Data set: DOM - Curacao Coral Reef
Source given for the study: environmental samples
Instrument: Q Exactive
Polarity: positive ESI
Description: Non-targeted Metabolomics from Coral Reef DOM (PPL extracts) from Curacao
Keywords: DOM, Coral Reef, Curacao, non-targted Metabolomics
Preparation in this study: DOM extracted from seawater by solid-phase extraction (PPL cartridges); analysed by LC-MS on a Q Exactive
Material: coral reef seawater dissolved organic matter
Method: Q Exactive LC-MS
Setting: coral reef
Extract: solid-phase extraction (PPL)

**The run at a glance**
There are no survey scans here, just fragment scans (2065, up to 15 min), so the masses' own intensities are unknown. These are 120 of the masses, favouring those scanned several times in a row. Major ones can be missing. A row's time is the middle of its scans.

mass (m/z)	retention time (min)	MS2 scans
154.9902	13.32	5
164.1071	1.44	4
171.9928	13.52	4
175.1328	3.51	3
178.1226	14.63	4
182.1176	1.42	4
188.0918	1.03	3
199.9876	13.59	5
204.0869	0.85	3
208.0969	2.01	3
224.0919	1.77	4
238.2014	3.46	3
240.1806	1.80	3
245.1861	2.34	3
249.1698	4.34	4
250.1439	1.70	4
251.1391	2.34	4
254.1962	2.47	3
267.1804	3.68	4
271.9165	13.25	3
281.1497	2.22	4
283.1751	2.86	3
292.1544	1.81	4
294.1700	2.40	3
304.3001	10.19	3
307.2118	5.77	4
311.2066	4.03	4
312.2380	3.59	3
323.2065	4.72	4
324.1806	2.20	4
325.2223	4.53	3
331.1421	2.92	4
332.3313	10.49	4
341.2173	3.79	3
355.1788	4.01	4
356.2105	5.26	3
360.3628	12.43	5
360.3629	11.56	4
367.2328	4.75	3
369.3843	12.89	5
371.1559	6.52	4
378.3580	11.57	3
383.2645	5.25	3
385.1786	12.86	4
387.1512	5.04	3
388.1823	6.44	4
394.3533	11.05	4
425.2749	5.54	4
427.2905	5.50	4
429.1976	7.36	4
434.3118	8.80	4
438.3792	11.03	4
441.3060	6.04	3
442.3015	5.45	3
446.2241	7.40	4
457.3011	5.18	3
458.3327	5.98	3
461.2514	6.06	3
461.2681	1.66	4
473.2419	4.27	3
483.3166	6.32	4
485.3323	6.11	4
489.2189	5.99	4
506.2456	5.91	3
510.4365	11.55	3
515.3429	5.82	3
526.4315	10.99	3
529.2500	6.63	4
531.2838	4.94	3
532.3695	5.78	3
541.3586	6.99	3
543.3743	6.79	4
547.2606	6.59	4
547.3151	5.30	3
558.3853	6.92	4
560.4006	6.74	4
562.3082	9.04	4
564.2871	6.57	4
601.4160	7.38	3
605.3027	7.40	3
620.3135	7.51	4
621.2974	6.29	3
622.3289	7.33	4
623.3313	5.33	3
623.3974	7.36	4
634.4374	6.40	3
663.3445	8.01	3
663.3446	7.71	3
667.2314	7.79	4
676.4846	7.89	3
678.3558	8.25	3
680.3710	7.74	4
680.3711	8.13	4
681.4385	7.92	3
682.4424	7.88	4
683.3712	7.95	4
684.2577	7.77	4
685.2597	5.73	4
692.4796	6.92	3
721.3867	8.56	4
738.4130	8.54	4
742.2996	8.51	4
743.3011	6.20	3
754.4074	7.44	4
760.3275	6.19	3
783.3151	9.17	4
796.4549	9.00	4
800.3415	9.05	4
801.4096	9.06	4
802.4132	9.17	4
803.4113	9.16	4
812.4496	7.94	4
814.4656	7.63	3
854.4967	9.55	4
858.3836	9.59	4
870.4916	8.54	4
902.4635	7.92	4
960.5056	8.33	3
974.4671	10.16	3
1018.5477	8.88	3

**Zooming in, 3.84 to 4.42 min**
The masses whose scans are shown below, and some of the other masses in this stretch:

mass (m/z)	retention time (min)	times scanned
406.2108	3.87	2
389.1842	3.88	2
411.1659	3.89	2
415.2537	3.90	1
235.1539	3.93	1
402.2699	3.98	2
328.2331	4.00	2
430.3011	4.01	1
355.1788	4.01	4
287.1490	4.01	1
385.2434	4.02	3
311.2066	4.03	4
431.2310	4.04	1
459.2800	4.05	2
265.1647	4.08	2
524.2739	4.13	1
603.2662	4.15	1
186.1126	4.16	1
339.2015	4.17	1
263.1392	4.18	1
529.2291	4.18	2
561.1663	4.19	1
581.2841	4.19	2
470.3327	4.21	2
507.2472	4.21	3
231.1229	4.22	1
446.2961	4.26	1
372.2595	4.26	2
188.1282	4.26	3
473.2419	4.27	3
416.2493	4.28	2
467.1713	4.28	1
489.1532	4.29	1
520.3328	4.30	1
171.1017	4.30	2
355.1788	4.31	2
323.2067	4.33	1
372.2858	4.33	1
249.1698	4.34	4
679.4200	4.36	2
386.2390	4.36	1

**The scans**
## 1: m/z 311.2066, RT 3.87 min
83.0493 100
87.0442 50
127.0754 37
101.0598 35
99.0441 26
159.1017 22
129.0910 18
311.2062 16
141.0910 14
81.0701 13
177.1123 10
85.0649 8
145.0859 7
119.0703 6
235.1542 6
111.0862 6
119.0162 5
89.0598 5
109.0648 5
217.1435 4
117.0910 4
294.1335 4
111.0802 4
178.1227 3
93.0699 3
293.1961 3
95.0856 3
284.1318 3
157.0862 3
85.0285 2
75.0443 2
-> Likely formula C14H30O7 ([M+H]+, ion C14H31O7+). This scan alone may not settle the call.
Fragment ions:
- 81.0701 C6H9+
- 83.0493 C5H7O+
- 85.0649 C5H9O+
- 87.0442 C4H7O2+
- 89.0598 C4H9O2+
- 99.0441 C5H7O2+
- 101.0598 C5H9O2+
- 109.0648 C7H9O+
- 119.0703 C5H11O3+ loss of C9H20O4
- 127.0754 C7H11O2+
- 129.0910 C7H13O2+
- 141.0910 C8H13O2+
- 145.0859 C7H13O3+
- 159.1017 C8H15O3+
- 177.1123 C8H17O4+ loss of C6H14O3
- 217.1435 C11H21O4+
- 235.1542 C11H23O5+ loss of C3H8O2
- 311.2062 C14H31O7+ precursor
Structure candidates for C14H30O7 [M+H]+, most likely first:
- CCC(CO)(CO)COCCOCCOCCOCCO (0.13)
- something else (0.87)

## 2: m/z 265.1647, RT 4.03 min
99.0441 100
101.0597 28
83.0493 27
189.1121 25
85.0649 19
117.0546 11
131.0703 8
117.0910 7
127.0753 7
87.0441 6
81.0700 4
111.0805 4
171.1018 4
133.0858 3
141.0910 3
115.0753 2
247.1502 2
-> Likely formula C12H24O6 ([M+H]+, ion C12H25O6+).
Fragment ions:
- 81.0700 C6H9+
- 83.0493 C5H7O+
- 85.0649 C5H9O+ loss of C7H16O5
- 87.0441 C4H7O2+ loss of C8H18O4
- 99.0441 C5H7O2+
- 101.0597 C5H9O2+ loss of C7H16O4
- 111.0805 C7H11O+
- 117.0546 C5H9O3+ loss of C7H16O3
- 117.0910 C6H13O2+ loss of C6H12O4
- 127.0753 C7H11O2+
- 131.0703 C6H11O3+ loss of C6H14O3
- 189.1121 C9H17O4+ loss of C3H8O2

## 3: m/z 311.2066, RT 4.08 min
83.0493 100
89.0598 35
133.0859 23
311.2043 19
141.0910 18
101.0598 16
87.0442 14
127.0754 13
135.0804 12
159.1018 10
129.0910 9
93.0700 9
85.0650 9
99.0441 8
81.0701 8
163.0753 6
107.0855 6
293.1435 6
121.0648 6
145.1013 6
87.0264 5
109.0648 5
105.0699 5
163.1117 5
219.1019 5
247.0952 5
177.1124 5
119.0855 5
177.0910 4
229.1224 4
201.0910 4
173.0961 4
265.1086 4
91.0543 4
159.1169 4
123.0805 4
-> Likely formula C14H30O7 ([M+H]+, ion C14H31O7+). This scan alone may not settle the call.
Fragment ions:
- 81.0701 C6H9+
- 83.0493 C5H7O+
- 85.0650 C5H9O+
- 87.0442 C4H7O2+
- 89.0598 C4H9O2+
- 93.0700 C7H9+
- 99.0441 C5H7O2+
- 101.0598 C5H9O2+
- 105.0699 C8H9+
- 107.0855 C8H11+
- 109.0648 C7H9O+
- 119.0855 C9H11+
- 121.0648 C8H9O+
- 127.0754 C7H11O2+
- 129.0910 C7H13O2+
- 133.0859 C6H13O3+ loss of C8H18O4
- 135.0804 C9H11O+
- 141.0910 C8H13O2+
- 145.1013 C11H13+
- 159.1018 C8H15O3+
- 163.0753 C10H11O2+
- 163.1117 C11H15O+
- 177.1124 C8H17O4+ loss of C6H14O3
- 311.2043 C14H31O7+ precursor

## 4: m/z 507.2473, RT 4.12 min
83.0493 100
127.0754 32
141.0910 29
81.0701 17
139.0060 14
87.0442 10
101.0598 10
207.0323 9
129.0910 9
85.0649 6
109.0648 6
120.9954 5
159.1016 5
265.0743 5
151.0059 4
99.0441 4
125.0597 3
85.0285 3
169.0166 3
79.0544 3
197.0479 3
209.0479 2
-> Ion formula probably C20H43O12S+. This ion alone may not settle the call.
Fragment ions:
- 81.0701 C6H9+
- 83.0493 C5H7O+
- 85.0649 C5H9O+
- 87.0442 C4H7O2+
- 99.0441 C5H7O2+
- 101.0598 C5H9O2+
- 109.0648 C7H9O+
- 120.9954 C3H5O3S+
- 127.0754 C7H11O2+
- 129.0910 C7H13O2+
- 139.0060 C3H7O4S+
- 141.0910 C8H13O2+
- 151.0059 C4H7O4S+
- 159.1016 C8H15O3+
- 207.0323 C7H11O5S+
- 265.0743 C10H17O6S+

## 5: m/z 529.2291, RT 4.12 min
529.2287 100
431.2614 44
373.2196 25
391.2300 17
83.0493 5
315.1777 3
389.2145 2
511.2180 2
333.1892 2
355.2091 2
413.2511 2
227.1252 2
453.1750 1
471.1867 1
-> Ion formula probably C20H42NaO12S+. This ion alone may not settle the call.
Fragment ions:
- 83.0493 C5H7O+
- 315.1777 C14H28NaO6+
- 333.1892 C14H30NaO7+ loss of C6H12O5S
- 373.2196 C17H34NaO7+ loss of C3H8O5S
- 389.2145 C17H34NaO8+ loss of C3H8O4S
- 391.2300 C17H36NaO8+ loss of C3H6O4S
- 431.2614 C20H40NaO8+ loss of H2O4S
- 511.2180 C20H40NaO11S+ loss of H2O
- 529.2287 C20H42NaO12S+ precursor

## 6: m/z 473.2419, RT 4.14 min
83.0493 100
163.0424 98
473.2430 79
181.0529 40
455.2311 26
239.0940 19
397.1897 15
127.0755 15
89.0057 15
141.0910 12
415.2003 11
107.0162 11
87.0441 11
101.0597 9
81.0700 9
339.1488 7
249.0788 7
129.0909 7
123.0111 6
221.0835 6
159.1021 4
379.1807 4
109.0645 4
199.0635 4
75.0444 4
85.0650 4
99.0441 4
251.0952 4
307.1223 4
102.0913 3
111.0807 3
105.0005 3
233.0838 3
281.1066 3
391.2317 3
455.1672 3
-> Neutral losses: H2O to 455.2311. Ranked ion formulas (unconfirmed): C20H41O10S+ 0.77; C21H37N4O6S+ 0.15. Top candidate: [M+H]+ of C20H40O10S. Assuming C20H41O10S+: fragments: 455.2311 C20H39O9S+, 415.2003 C17H35O9S+, 397.1897 C17H33O8S+, 249.0788 C10H17O5S+, 239.0940 C9H19O5S+, 221.0835 C9H17O4S+, 199.0635 C6H15O5S+, 181.0529 C6H13O4S+, 163.0424 C6H11O3S+, 159.1021 C8H15O3+, 141.0910 C8H13O2+, 129.0909 C7H13O2+, 127.0755 C7H11O2+, 123.0111 C3H7O3S+, 109.0645 C7H9O+, 107.0162 C3H7O2S+, 101.0597 C5H9O2+, 99.0441 C5H7O2+, 89.0057 C3H5OS+, 87.0441 C4H7O2+, 85.0650 C5H9O+, 83.0493 C5H7O+, 81.0700 C6H9+, 75.0444 C3H7O2+. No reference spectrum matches.

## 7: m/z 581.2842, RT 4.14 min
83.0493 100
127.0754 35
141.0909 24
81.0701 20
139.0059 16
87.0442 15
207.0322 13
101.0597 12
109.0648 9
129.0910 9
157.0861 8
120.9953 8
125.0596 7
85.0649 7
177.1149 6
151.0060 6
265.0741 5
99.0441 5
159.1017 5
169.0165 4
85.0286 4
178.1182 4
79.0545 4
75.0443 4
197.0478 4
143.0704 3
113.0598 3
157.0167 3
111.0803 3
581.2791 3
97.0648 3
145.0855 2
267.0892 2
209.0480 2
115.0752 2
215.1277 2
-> Fragments with one fitting formula: 157.0861 C8H13O3+, 141.0909 C8H13O2+, 129.0910 C7H13O2+, 127.0754 C7H11O2+, 125.0596 C7H9O2+, 109.0648 C7H9O+, 101.0597 C5H9O2+, 99.0441 C5H7O2+, 87.0442 C4H7O2+, 85.0649 C5H9O+, 83.0493 C5H7O+, 81.0701 C6H9+. Ranked ion formulas (unconfirmed): C23H49O14S+ 0.14. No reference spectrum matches.

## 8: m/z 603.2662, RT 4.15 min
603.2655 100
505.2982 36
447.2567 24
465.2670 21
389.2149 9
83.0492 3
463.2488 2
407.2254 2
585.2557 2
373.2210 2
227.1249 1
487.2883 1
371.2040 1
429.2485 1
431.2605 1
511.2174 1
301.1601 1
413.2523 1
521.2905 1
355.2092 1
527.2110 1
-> Formula C28H36F2N8O3S ([M+H]+), rings plus double bonds: 14. No structure assigned.
Fragment ions:
- 83.0492 C5H7O+
- 373.2210 C20H34FO3S+
- 585.2557 C28H35F2N8O2S+ loss of H2O
- 603.2655 C28H37F2N8O3S+ precursor

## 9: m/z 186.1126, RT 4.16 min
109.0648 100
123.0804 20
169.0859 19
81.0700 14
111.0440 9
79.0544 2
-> Ion formula C9H16NO3+; adduct and structure open.
Fragment ions:
- 81.0700 C6H9+ loss of C3H7NO3
- 109.0648 C7H9O+ loss of C2H7NO2
- 111.0440 C6H7O2+ loss of C3H9NO
- 123.0804 C8H11O+ loss of CH5NO2
- 169.0859 C9H13O3+ loss of NH3

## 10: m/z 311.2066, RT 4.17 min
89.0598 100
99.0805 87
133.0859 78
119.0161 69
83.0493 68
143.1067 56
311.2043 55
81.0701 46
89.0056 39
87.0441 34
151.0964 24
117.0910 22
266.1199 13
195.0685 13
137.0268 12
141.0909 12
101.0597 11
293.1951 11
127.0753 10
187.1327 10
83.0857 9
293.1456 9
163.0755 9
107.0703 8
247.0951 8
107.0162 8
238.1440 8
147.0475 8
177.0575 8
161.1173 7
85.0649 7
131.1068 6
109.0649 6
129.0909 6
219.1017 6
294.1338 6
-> Neutral losses: H2O to 293.1951. Ranked ion formulas (unconfirmed): C14H31O7+ 0.83. Top candidate: [M+H]+ of C14H30O7. Assuming C14H31O7+: fragment formulas: 293.1951 C14H29O6+, 163.0755 C10H11O2+, 161.1173 C8H17O3+, 151.0964 C6H15O4+, 143.1067 C8H15O2+, 141.0909 C8H13O2+, 133.0859 C6H13O3+, 131.1068 C7H15O2+, 129.0909 C7H13O2+, 127.0753 C7H11O2+, 117.0910 C6H13O2+, 109.0649 C7H9O+, 107.0703 C4H11O3+, 101.0597 C5H9O2+, 99.0805 C6H11O+, 89.0598 C4H9O2+, 87.0441 C4H7O2+, 85.0649 C5H9O+, 83.0857 C6H11+, 83.0493 C5H7O+, 81.0701 C6H9+. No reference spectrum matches.

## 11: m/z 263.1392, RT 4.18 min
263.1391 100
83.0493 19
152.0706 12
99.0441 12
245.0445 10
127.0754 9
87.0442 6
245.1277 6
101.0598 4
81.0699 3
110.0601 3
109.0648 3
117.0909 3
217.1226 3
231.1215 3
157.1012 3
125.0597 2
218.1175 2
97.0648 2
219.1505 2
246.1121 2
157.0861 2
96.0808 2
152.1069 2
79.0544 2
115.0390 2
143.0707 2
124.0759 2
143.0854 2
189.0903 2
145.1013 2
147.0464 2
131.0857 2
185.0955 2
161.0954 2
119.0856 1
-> Ion formula probably C14H19N2O3+.
Fragment ions:
- 79.0544 C6H7+ loss of C8H12N2O3
- 81.0699 C6H9+ loss of C8H10N2O3
- 83.0493 C5H7O+ loss of C9H12N2O2
- 87.0442 C4H7O2+ loss of C10H12N2O
- 96.0808 C6H10N+ loss of C8H9NO3
- 97.0648 C6H9O+ loss of C8H10N2O2
- 99.0441 C5H7O2+ loss of C9H12N2O
- 101.0598 C5H9O2+ loss of C9H10N2O
- 109.0648 C7H9O+ loss of C7H10N2O2
- 110.0601 C6H8NO+ loss of C8H11NO2
- 115.0390 C5H7O3+ loss of C9H12N2
- 117.0909 C6H13O2+ loss of C8H6N2O
- 119.0856 C9H11+ loss of C5H8N2O3
- 124.0759 C7H10NO+ loss of C7H9NO2
- 125.0597 C7H9O2+ loss of C7H10N2O
- 127.0754 C7H11O2+ loss of C7H8N2O
- 131.0857 C10H11+ loss of C4H8N2O3
- 143.0707 C7H11O3+ loss of C7H8N2
- 143.0854 C11H11+ loss of C3H8N2O3
- 145.1013 C11H13+ loss of C3H6N2O3
- 152.0706 C8H10NO2+ loss of C6H9NO
- 152.1069 C9H14NO+ loss of C5H5NO2
- 157.0861 C8H13O3+ loss of C6H6N2
- 157.1012 C12H13+ loss of C2H6N2O3
- 161.0954 C11H13O+ loss of C3H6N2O2
- 185.0955 C13H13O+ loss of CH6N2O2
- 189.0903 C12H13O2+ loss of C2H6N2O
- 218.1175 C13H16NO2+ loss of CH3NO
- 245.1277 C14H17N2O2+ loss of H2O
- 246.1121 C14H16NO3+ loss of NH3
- 263.1391 C14H19N2O3+ precursor

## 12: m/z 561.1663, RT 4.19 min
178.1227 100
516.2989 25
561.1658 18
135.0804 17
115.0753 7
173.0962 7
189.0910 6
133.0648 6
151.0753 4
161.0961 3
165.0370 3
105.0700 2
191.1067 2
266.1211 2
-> Fragments with one fitting formula: 135.0804 C9H11O+, 115.0753 C6H11O2+. Ranked ion formulas (unconfirmed): C33H25N2O7+ 0.18. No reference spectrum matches.

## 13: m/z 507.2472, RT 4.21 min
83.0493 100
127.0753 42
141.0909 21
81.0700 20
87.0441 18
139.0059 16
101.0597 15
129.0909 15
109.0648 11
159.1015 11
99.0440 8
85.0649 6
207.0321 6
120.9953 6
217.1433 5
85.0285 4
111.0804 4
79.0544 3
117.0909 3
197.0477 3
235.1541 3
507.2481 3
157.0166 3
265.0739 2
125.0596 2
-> Ion formula probably C20H43O12S+. This ion alone may not settle the call.
Fragment ions:
- 81.0700 C6H9+
- 83.0493 C5H7O+
- 85.0649 C5H9O+
- 87.0441 C4H7O2+
- 99.0440 C5H7O2+
- 101.0597 C5H9O2+
- 109.0648 C7H9O+
- 120.9953 C3H5O3S+
- 127.0753 C7H11O2+
- 129.0909 C7H13O2+
- 139.0059 C3H7O4S+
- 141.0909 C8H13O2+
- 159.1015 C8H15O3+
- 207.0321 C7H11O5S+
- 217.1433 C11H21O4+
- 507.2481 C20H43O12S+ precursor

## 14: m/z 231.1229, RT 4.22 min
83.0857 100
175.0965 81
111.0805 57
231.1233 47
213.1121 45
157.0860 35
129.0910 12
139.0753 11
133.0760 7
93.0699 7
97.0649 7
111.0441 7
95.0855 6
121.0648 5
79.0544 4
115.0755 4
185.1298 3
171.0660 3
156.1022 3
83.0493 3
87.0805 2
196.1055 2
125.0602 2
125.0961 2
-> Ion formula C11H19O5+; adduct and structure open.
Fragment ions:
- 83.0857 C6H11+ loss of C5H8O5
- 93.0699 C7H9+ loss of C4H10O5
- 95.0855 C7H11+ loss of C4H8O5
- 97.0649 C6H9O+ loss of C5H10O4
- 111.0441 C6H7O2+ loss of C5H12O3
- 111.0805 C7H11O+ loss of C4H8O4
- 121.0648 C8H9O+
- 129.0910 C7H13O2+ loss of C4H6O3
- 139.0753 C8H11O2+ loss of C3H8O3
- 157.0860 C8H13O3+ loss of C3H6O2
- 175.0965 C8H15O4+ loss of C3H4O
- 213.1121 C11H17O4+ loss of H2O
- 231.1233 C11H19O5+ precursor
Structure candidates for C11H18O5 [M+H]+, most likely first:
- 8-(oxiran-2-ylmethoxy)-8-oxooctanoic acid, O=C(O)CCCCCCC(=O)OCC1CO1 (0.24)
- O=C1CCCCCCC(=O)OC(CO)CO1 (in silico) (0.03)
- something else (0.73)

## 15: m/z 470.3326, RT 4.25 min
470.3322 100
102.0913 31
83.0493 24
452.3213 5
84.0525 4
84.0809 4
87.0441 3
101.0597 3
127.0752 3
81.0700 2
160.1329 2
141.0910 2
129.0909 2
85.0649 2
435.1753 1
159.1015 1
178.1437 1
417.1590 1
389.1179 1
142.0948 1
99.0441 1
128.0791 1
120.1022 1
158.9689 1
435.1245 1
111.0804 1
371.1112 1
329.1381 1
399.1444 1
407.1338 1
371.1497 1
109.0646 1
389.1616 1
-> Formula only (level 4): ion C22H48NO9+; adduct uncertain.
Fragment ions:
- 81.0700 C6H9+
- 83.0493 C5H7O+
- 84.0809 C5H10N+
- 85.0649 C5H9O+
- 87.0441 C4H7O2+
- 101.0597 C5H9O2+
- 102.0913 C5H12NO+
- 127.0752 C7H11O2+
- 129.0909 C7H13O2+
- 141.0910 C8H13O2+
- 159.1015 C8H15O3+
- 160.1329 C8H18NO2+
- 452.3213 C22H46NO8+ loss of H2O
- 470.3322 C22H48NO9+ precursor

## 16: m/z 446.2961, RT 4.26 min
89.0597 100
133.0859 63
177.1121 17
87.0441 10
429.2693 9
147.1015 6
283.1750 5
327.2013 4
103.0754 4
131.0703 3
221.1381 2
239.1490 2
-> Likely formula C19H40O10 ([M+NH4]+, ion C19H44NO10+). Likely class: Organooxygen compounds.
Fragment ions:
- 87.0441 C4H7O2+
- 89.0597 C4H9O2+
- 133.0859 C6H13O3+
- 147.1015 C7H15O3+
- 177.1121 C8H17O4+
- 283.1750 C12H27O7+ loss of C7H17NO3
- 327.2013 C14H31O8+ loss of C5H13NO2
- 429.2693 C19H41O10+ loss of NH3
Structure candidates for C19H40O10 [M+NH4]+, most likely first:
- CC(O)COCCOCCOCCOCCOCCOCCOCCOCCO (0.27)
- CC(CO)OCCOCCOCCOCCOCCOCCOCCOCCO (in silico) (0.09)
- nonaethylene glycol monomethyl ether, COCCOCCOCCOCCOCCOCCOCCOCCOCCO (0.07)
- OCCCOCCOCCOCCOCCOCCOCCOCCOCCO (in silico) (0.04)
- something else (0.53)

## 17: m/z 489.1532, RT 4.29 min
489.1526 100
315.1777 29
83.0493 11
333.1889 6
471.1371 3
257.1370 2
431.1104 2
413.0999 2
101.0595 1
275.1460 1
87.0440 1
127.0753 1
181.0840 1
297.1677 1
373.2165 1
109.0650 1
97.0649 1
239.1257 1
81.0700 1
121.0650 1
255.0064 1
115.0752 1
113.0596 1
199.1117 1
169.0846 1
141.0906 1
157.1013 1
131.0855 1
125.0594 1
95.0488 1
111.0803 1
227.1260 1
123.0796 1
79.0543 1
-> Fragments with one fitting formula: 101.0595 C5H9O2+, 83.0493 C5H7O+. Formula: undetermined. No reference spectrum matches.

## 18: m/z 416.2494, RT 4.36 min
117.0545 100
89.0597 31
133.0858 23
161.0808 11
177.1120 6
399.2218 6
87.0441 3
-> [M+NH4]+ of C17H34O10; a weak lead is COC(=O)COCCOCCOCCOCCOCCOCCOCCO or something close to it. Likely class: Carboxylic acids and derivatives.
Fragment ions:
- 89.0597 C4H9O2+
- 117.0545 C5H9O3+
- 133.0858 C6H13O3+
- 161.0808 C7H13O4+
- 177.1120 C8H17O4+
- 399.2218 C17H35O10+ loss of NH3
Structure candidates for C17H34O10 [M+NH4]+, most likely first:
- COC(=O)COCCOCCOCCOCCOCCOCCOCCO (0.38)
- something else (0.62)

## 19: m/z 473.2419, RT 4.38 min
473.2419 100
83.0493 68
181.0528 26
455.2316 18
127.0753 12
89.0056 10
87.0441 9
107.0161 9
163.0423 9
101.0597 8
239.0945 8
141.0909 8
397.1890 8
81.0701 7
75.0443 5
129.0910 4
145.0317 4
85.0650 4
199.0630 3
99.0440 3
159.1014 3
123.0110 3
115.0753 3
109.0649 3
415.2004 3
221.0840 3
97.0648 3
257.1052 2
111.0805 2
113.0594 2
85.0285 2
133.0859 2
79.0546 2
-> Neutral losses: H2O to 455.2316. Fragments with one fitting formula: 141.0909 C8H13O2+, 129.0910 C7H13O2+, 127.0753 C7H11O2+, 101.0597 C5H9O2+, 87.0441 C4H7O2+, 85.0650 C5H9O+, 83.0493 C5H7O+, 81.0701 C6H9+, 75.0443 C3H7O2+. Ranked ion formulas (unconfirmed): C20H41O10S+ 0.32. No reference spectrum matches.

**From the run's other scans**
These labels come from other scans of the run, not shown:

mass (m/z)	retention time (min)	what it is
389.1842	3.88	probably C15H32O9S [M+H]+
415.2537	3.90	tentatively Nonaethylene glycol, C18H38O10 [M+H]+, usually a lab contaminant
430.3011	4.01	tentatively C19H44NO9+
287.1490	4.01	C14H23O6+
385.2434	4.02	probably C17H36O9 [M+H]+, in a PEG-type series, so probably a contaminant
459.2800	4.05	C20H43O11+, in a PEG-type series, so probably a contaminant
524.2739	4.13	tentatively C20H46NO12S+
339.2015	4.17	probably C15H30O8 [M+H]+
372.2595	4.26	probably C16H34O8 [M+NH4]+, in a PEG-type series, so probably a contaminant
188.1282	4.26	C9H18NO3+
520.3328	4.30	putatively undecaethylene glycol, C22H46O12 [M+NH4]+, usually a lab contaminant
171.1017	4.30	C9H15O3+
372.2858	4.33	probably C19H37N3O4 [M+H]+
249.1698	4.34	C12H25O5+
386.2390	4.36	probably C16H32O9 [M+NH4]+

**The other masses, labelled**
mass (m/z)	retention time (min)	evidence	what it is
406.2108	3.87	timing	probably [M+NH4]+ of the molecule that gives 389.1842 (C15H32O9S)
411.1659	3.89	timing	probably [M+Na]+ of the molecule that gives 389.1842 (C15H32O9S)
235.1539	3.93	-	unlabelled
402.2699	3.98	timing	probably [M+NH4]+ of the molecule that gives 385.2434 (C17H36O9), in a PEG-type series, so probably a contaminant
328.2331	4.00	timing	probably [M+NH4]+ of the molecule that gives 311.2066 (C14H30O7), in a PEG-type series, so probably a contaminant
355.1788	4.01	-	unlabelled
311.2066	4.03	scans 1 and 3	probably C14H30O7 [M+H]+, in a PEG-type series, so probably a contaminant
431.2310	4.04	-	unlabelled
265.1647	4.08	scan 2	probably C12H24O6 [M+H]+
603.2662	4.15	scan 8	probably C28H36F2N8O3S [M+H]+
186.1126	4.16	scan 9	C9H16NO3+
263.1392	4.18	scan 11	tentatively C14H19N2O3+
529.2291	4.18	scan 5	tentatively C20H42NaO12S+
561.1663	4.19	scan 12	unlabelled
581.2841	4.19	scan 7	unlabelled
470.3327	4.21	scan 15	C22H48NO9+
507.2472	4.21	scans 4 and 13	tentatively C20H43O12S+
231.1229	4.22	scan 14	C11H19O5+
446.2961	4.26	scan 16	probably C19H40O10 [M+NH4]+, in a PEG-type series, so probably a contaminant
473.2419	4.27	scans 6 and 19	unlabelled
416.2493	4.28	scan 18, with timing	tentatively COC(=O)COCCOCCOCCOCCOCCOCCOCCO or an isomer, C17H34O10 [M+NH4]+, usually a lab contaminant, though it may just be [M+2Na-H]+ of the molecule that gives 372.2858 (C19H37N3O4)
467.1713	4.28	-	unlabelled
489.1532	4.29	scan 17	unlabelled
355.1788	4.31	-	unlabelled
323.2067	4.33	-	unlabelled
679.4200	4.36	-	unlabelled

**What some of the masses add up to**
- At 3.88 min, 3 masses probably come from one molecule, C15H32O9S: 389.1842 [M+H]+, 411.1659 [M+Na]+ and 406.2108 [M+NH4]+.
- At 4.02 min, 2 masses probably come from one molecule, C17H36O9, in a PEG-type series, so probably a contaminant: 385.2434 [M+H]+ and 402.2699 [M+NH4]+.
- At 4.03 min, 2 masses probably come from one molecule, C14H30O7, in a PEG-type series, so probably a contaminant: 311.2066 [M+H]+ and 328.2331 [M+NH4]+.